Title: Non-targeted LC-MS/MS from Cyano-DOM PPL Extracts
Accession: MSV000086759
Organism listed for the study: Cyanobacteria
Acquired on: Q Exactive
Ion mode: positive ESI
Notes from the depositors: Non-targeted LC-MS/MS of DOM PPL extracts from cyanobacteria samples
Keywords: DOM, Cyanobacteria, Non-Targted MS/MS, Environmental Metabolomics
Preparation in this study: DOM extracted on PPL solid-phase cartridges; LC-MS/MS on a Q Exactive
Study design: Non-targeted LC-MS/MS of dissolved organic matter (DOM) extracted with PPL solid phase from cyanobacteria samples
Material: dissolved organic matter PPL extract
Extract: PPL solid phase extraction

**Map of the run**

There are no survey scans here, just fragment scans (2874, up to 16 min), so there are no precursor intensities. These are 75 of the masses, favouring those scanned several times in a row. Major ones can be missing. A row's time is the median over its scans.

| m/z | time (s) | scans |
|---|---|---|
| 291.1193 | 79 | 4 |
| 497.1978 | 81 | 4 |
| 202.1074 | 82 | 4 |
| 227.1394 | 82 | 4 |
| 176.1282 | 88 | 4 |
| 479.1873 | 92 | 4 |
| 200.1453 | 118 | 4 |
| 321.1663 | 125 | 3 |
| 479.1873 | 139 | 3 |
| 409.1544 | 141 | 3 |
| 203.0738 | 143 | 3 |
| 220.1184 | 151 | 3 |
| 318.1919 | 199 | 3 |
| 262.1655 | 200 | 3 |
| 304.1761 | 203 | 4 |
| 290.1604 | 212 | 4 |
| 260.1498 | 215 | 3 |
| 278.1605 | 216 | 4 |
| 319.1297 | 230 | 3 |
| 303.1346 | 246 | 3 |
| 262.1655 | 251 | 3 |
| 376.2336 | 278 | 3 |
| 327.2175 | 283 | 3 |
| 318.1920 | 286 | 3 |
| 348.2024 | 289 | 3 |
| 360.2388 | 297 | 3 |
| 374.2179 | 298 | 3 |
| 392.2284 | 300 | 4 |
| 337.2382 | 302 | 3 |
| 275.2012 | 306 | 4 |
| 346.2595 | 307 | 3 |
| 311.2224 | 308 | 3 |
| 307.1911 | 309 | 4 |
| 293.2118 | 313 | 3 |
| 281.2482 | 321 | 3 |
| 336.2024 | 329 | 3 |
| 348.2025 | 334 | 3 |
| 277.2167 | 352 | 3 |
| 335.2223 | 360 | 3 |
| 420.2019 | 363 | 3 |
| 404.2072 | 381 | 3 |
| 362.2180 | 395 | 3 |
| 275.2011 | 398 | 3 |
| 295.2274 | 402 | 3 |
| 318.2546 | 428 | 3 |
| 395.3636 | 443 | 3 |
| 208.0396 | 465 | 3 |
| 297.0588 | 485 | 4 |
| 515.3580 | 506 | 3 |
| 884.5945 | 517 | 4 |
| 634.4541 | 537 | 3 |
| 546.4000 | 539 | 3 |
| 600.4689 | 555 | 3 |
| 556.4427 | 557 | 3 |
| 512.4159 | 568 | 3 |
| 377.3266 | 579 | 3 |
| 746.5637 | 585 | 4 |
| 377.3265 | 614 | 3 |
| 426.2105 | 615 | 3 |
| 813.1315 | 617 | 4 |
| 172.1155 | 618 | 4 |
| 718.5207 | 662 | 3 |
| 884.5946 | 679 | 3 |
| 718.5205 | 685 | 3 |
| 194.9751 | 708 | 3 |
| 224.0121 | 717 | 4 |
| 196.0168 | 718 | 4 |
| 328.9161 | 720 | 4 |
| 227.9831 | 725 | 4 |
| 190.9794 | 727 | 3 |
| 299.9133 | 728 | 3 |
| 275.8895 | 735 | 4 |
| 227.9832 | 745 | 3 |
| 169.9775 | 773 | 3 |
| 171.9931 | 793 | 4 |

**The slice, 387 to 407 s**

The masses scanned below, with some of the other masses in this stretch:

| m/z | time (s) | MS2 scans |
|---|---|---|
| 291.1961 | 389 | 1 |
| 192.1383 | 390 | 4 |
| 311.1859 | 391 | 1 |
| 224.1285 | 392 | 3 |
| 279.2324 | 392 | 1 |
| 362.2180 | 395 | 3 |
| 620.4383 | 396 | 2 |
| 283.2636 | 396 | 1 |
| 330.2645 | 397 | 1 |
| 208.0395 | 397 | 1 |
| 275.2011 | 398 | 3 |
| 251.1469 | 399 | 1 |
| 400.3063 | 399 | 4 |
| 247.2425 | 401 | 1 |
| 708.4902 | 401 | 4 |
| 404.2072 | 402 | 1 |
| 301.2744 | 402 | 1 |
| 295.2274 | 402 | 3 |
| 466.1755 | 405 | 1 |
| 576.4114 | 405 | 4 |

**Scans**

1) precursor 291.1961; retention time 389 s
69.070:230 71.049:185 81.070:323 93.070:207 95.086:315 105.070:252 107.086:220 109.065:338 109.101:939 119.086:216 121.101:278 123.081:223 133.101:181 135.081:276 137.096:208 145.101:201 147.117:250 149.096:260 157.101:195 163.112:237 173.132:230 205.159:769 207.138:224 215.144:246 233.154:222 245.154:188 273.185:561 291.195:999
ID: Ion formula C18H27O3+; adduct and structure open.
Assigned peaks: 69.070: C5H9+; 71.049: C4H7O+; 81.070: C6H9+; 93.070: C7H9+; 95.086: C7H11+; 105.070: C8H9+; 107.086: C8H11+; 109.065: C7H9O+; 109.101: C8H13+; 119.086: C9H11+; 121.101: C9H13+; 123.081: C8H11O+; 133.101: C10H13+; 135.081: C9H11O+; 137.096: C9H13O+; 145.101: C11H13+; 147.117: C11H15+; 149.096: C10H13O+; 157.101: C12H13+; 163.112: C11H15O+; 173.132: C13H17+; 205.159: C14H21O+ loss of C4H6O2; 207.138: C13H19O2+ loss of C5H8O; 215.144: C15H19O+ loss of C3H8O2; 233.154: C15H21O2+ loss of C3H6O; 245.154: C16H21O2+ loss of C2H6O; 273.185: C18H25O2+ loss of H2O; 291.195: precursor

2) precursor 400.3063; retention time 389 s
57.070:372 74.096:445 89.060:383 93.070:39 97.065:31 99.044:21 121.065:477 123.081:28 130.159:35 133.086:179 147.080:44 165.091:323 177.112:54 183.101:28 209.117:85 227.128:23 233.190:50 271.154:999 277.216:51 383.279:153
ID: Ion formula C22H42NO5+; adduct and structure open. Likely class: Benzene and substituted derivatives.
Assigned peaks: 57.070: C4H9+; 121.065: C8H9O+; 147.080: C10H11O+; 165.091: C10H13O2+; 209.117: C12H17O3+; 271.154: C14H23O5+; 383.279: C22H39O5+ loss of NH3

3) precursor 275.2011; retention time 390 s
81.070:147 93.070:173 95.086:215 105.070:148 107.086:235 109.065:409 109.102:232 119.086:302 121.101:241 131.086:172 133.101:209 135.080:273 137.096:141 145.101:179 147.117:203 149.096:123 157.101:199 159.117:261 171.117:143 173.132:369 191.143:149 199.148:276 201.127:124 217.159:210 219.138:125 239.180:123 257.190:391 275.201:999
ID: Ion formula C18H27O2+; adduct and structure open.
Assigned peaks: 81.070: C6H9+; 93.070: C7H9+; 95.086: C7H11+; 105.070: C8H9+; 107.086: C8H11+; 109.065: C7H9O+; 109.102: C8H13+; 119.086: C9H11+; 121.101: C9H13+; 131.086: C10H11+; 133.101: C10H13+; 135.080: C9H11O+; 137.096: C9H13O+; 145.101: C11H13+; 147.117: C11H15+; 149.096: C10H13O+; 157.101: C12H13+; 159.117: C12H15+; 171.117: C13H15+; 173.132: C13H17+; 191.143: C13H19O+ loss of C5H8O; 199.148: C15H19+ loss of C3H8O2; 201.127: C14H17O+ loss of C4H10O; 217.159: C15H21O+ loss of C3H6O; 219.138: C14H19O2+ loss of C4H8; 239.180: C18H23+ loss of 2 H2O; 257.190: C18H25O+ loss of H2O; 275.201: precursor

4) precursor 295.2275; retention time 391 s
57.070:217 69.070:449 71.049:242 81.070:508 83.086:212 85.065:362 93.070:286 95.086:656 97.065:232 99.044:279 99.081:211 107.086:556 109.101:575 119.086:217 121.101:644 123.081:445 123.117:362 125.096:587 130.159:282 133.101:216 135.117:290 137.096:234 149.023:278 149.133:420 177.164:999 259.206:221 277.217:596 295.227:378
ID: C18H31O3+; most likely C18H30O3 as [M+H]+. No structure assigned.
Assigned peaks: 57.070: C4H9+; 69.070: C5H9+; 71.049: C4H7O+; 81.070: C6H9+; 83.086: C6H11+; 85.065: C5H9O+; 93.070: C7H9+; 95.086: C7H11+; 97.065: C6H9O+; 99.044: C5H7O2+; 99.081: C6H11O+; 107.086: C8H11+; 109.101: C8H13+; 119.086: C9H11+; 121.101: C9H13+; 123.081: C8H11O+; 123.117: C9H15+; 125.096: C8H13O+; 133.101: C10H13+; 135.117: C10H15+; 137.096: C9H13O+; 149.133: C11H17+; 177.164: C13H21+; 259.206: C18H27O+ loss of 2 H2O; 277.217: C18H29O2+ loss of H2O; 295.227: precursor

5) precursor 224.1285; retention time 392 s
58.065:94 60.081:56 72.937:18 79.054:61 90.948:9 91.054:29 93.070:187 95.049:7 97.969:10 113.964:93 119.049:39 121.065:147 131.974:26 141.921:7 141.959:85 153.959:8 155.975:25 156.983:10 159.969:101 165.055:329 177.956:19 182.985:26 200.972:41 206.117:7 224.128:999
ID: Ion formula C12H18NO3+; adduct and structure open.
Assigned peaks: 58.065: C3H8N+; 60.081: C3H10N+; 79.054: C6H7+; 91.054: C7H7+; 93.070: C7H9+; 119.049: C8H7O+; 121.065: C8H9O+; 165.055: C9H9O3+ loss of C3H9N; 224.128: precursor

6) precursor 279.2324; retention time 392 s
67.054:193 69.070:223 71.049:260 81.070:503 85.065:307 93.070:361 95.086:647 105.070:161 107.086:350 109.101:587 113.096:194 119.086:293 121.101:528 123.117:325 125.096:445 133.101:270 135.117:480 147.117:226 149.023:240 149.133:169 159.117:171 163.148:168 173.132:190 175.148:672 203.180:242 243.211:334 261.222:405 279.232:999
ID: Ion formula C18H31O2+; adduct and structure open. Likely class: Fatty Acyls.
Assigned peaks: 67.054: C5H7+; 69.070: C5H9+; 71.049: C4H7O+; 81.070: C6H9+; 85.065: C5H9O+; 93.070: C7H9+; 95.086: C7H11+; 105.070: C8H9+; 107.086: C8H11+; 109.101: C8H13+; 113.096: C7H13O+; 119.086: C9H11+; 121.101: C9H13+; 123.117: C9H15+; 125.096: C8H13O+; 133.101: C10H13+; 135.117: C10H15+; 147.117: C11H15+; 149.133: C11H17+; 163.148: C12H19+; 175.148: C13H19+; 203.180: C15H23+ loss of C3H8O2; 243.211: C18H27+ loss of 2 H2O; 261.222: C18H29O+ loss of H2O; 279.232: precursor

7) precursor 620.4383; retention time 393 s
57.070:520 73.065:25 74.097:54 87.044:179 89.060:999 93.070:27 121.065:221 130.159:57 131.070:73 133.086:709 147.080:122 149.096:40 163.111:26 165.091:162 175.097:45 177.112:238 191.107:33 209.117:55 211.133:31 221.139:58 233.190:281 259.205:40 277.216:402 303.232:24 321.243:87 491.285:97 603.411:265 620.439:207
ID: Ion formula C32H62NO10+; adduct and structure open.
Assigned peaks: 57.070: C4H9+; 87.044: C4H7O2+; 89.060: C4H9O2+; 121.065: C8H9O+; 131.070: C6H11O3+; 133.086: C6H13O3+; 147.080: C10H11O+; 149.096: C10H13O+; 165.091: C10H13O2+; 175.097: C8H15O4+; 177.112: C8H17O4+; 209.117: C12H17O3+; 221.139: C10H21O5+; 233.190: C16H25O+; 259.205: C18H27O+; 277.216: C18H29O2+; 321.243: C20H33O3+; 491.285: C24H43O10+; 603.411: C32H59O10+ loss of NH3; 620.439: precursor

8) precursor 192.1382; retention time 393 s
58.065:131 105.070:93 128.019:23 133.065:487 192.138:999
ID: Ion formula C12H18NO+; adduct and structure open.
Assigned peaks: 58.065: C3H8N+; 105.070: C8H9+ loss of C4H9NO; 133.065: C9H9O+ loss of C3H9N; 192.138: precursor

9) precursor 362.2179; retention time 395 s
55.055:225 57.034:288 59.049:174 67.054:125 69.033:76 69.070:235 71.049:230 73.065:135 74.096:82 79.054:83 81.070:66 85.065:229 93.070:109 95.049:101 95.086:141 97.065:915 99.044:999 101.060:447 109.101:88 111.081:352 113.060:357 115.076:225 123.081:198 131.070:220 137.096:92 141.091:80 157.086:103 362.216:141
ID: Ion formula C17H32NO7+; adduct and structure open.
Assigned peaks: 55.055: C4H7+; 57.034: C3H5O+; 59.049: C3H7O+; 67.054: C5H7+; 69.033: C4H5O+; 69.070: C5H9+; 71.049: C4H7O+; 73.065: C4H9O+; 79.054: C6H7+; 81.070: C6H9+; 85.065: C5H9O+; 93.070: C7H9+; 95.049: C6H7O+; 95.086: C7H11+; 97.065: C6H9O+; 99.044: C5H7O2+; 101.060: C5H9O2+; 109.101: C8H13+; 111.081: C7H11O+; 113.060: C6H9O2+; 115.076: C6H11O2+; 123.081: C8H11O+; 131.070: C6H11O3+; 137.096: C9H13O+; 141.091: C8H13O2+; 157.086: C8H13O3+; 362.216: precursor

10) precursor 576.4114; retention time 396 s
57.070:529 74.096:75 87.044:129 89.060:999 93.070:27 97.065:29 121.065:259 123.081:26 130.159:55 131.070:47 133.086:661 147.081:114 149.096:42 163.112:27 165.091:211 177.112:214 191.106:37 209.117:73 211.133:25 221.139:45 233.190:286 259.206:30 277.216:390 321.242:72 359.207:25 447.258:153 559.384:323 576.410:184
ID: Ion formula C30H58NO9+; adduct and structure open.
Assigned peaks: 57.070: C4H9+; 87.044: C4H7O2+; 89.060: C4H9O2+; 121.065: C8H9O+; 131.070: C6H11O3+; 133.086: C6H13O3+; 147.081: C10H11O+; 149.096: C10H13O+; 165.091: C10H13O2+; 177.112: C8H17O4+; 209.117: C12H17O3+; 221.139: C10H21O5+; 233.190: C16H25O+; 277.216: C18H29O2+; 447.258: C22H39O9+; 559.384: C30H55O9+ loss of NH3; 576.410: precursor

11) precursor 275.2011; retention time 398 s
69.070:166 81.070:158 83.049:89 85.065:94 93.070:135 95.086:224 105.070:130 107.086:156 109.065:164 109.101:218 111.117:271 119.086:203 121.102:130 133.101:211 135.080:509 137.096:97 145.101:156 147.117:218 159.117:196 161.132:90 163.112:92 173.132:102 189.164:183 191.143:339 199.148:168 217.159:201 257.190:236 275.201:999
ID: Ion formula C18H27O2+; adduct and structure open.
Assigned peaks: 69.070: C5H9+; 81.070: C6H9+; 83.049: C5H7O+; 85.065: C5H9O+; 93.070: C7H9+; 95.086: C7H11+; 105.070: C8H9+; 107.086: C8H11+; 109.065: C7H9O+; 109.101: C8H13+; 111.117: C8H15+; 119.086: C9H11+; 121.102: C9H13+; 133.101: C10H13+; 135.080: C9H11O+; 137.096: C9H13O+; 145.101: C11H13+; 147.117: C11H15+; 159.117: C12H15+; 161.132: C12H17+; 163.112: C11H15O+; 173.132: C13H17+; 189.164: C14H21+ loss of C4H6O2; 191.143: C13H19O+ loss of C5H8O; 199.148: C15H19+ loss of C3H8O2; 217.159: C15H21O+ loss of C3H6O; 257.190: C18H25O+ loss of H2O; 275.201: precursor

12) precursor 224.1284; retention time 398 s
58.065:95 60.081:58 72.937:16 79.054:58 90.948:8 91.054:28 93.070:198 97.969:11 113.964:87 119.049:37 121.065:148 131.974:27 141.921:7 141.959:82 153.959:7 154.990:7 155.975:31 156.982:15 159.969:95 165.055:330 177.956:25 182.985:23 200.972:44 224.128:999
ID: Ion formula C12H18NO3+; adduct and structure open.
Assigned peaks: 58.065: C3H8N+; 60.081: C3H10N+; 79.054: C6H7+; 91.054: C7H7+; 93.070: C7H9+; 119.049: C8H7O+; 121.065: C8H9O+; 165.055: C9H9O3+ loss of C3H9N; 224.128: precursor

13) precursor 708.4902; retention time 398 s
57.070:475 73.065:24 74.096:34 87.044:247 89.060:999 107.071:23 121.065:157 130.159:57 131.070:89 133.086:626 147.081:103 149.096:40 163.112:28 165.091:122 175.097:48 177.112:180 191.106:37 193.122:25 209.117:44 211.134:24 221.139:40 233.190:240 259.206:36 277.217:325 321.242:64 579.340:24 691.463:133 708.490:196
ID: Ion formula C36H70NO12+; adduct and structure open. Likely class: Benzene and substituted derivatives.
Assigned peaks: 57.070: C4H9+; 87.044: C4H7O2+; 89.060: C4H9O2+; 121.065: C8H9O+; 131.070: C6H11O3+; 133.086: C6H13O3+; 147.081: C10H11O+; 165.091: C10H13O2+; 175.097: C8H15O4+; 177.112: C8H17O4+; 209.117: C12H17O3+; 221.139: C10H21O5+; 233.190: C16H25O+; 277.217: C18H29O2+; 321.242: C20H33O3+; 691.463: C36H67O12+ loss of NH3; 708.490: precursor

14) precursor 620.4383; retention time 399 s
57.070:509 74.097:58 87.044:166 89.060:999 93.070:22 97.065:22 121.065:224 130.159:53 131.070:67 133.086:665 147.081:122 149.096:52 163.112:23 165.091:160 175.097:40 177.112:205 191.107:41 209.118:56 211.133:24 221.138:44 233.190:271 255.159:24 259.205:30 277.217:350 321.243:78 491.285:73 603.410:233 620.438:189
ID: Ion formula C32H62NO10+; adduct and structure open.
Assigned peaks: 57.070: C4H9+; 87.044: C4H7O2+; 89.060: C4H9O2+; 121.065: C8H9O+; 131.070: C6H11O3+; 133.086: C6H13O3+; 147.081: C10H11O+; 149.096: C10H13O+; 165.091: C10H13O2+; 177.112: C8H17O4+; 191.107: C12H15O2+; 209.118: C12H17O3+; 221.138: C10H21O5+; 233.190: C16H25O+; 277.217: C18H29O2+; 321.243: C20H33O3+; 491.285: C24H43O10+; 603.410: C32H59O10+ loss of NH3; 620.438: precursor

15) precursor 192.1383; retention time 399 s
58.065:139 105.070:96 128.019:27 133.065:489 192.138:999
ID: Ion formula C12H18NO+; adduct and structure open.
Assigned peaks: 58.065: C3H8N+; 105.070: C8H9+ loss of C4H9NO; 133.065: C9H9O+ loss of C3H9N; 192.138: precursor

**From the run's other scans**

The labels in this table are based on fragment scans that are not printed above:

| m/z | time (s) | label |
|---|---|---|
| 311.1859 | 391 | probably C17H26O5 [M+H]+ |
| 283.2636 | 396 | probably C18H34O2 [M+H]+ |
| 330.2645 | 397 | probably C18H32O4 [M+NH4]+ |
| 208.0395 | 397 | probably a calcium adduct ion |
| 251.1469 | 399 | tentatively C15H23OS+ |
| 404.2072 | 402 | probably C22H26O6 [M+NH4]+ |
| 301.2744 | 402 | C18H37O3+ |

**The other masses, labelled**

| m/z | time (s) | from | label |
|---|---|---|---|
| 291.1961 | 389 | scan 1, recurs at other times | C18H27O3+ (perhaps background, or a peak's tail) |
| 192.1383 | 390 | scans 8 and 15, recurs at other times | C12H18NO+ (perhaps background, or a peak's tail) |
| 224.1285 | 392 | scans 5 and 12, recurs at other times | C12H18NO3+ (perhaps background, or a peak's tail) |
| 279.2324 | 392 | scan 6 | C18H31O2+ |
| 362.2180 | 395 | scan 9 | C17H32NO7+ |
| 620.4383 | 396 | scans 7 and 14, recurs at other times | C32H62NO10+ (perhaps background, or a peak's tail) |
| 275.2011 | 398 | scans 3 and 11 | C18H27O2+ |
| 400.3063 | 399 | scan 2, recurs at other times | C22H42NO5+ (perhaps background, or a peak's tail) |
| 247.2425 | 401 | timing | probably [M+H-2H2O]+ of the molecule that gives 283.2636 (C18H34O2) |
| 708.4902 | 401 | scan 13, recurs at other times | C36H70NO12+ (perhaps background, or a peak's tail) |
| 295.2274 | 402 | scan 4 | probably C18H30O3 [M+H]+ |
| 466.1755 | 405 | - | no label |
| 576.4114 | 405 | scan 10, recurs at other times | C30H58NO9+ (perhaps background, or a peak's tail) |

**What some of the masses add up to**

- At 396 s, 2 masses probably come from one molecule, C18H34O2: 283.2636 [M+H]+ and 247.2425 [M+H-2H2O]+.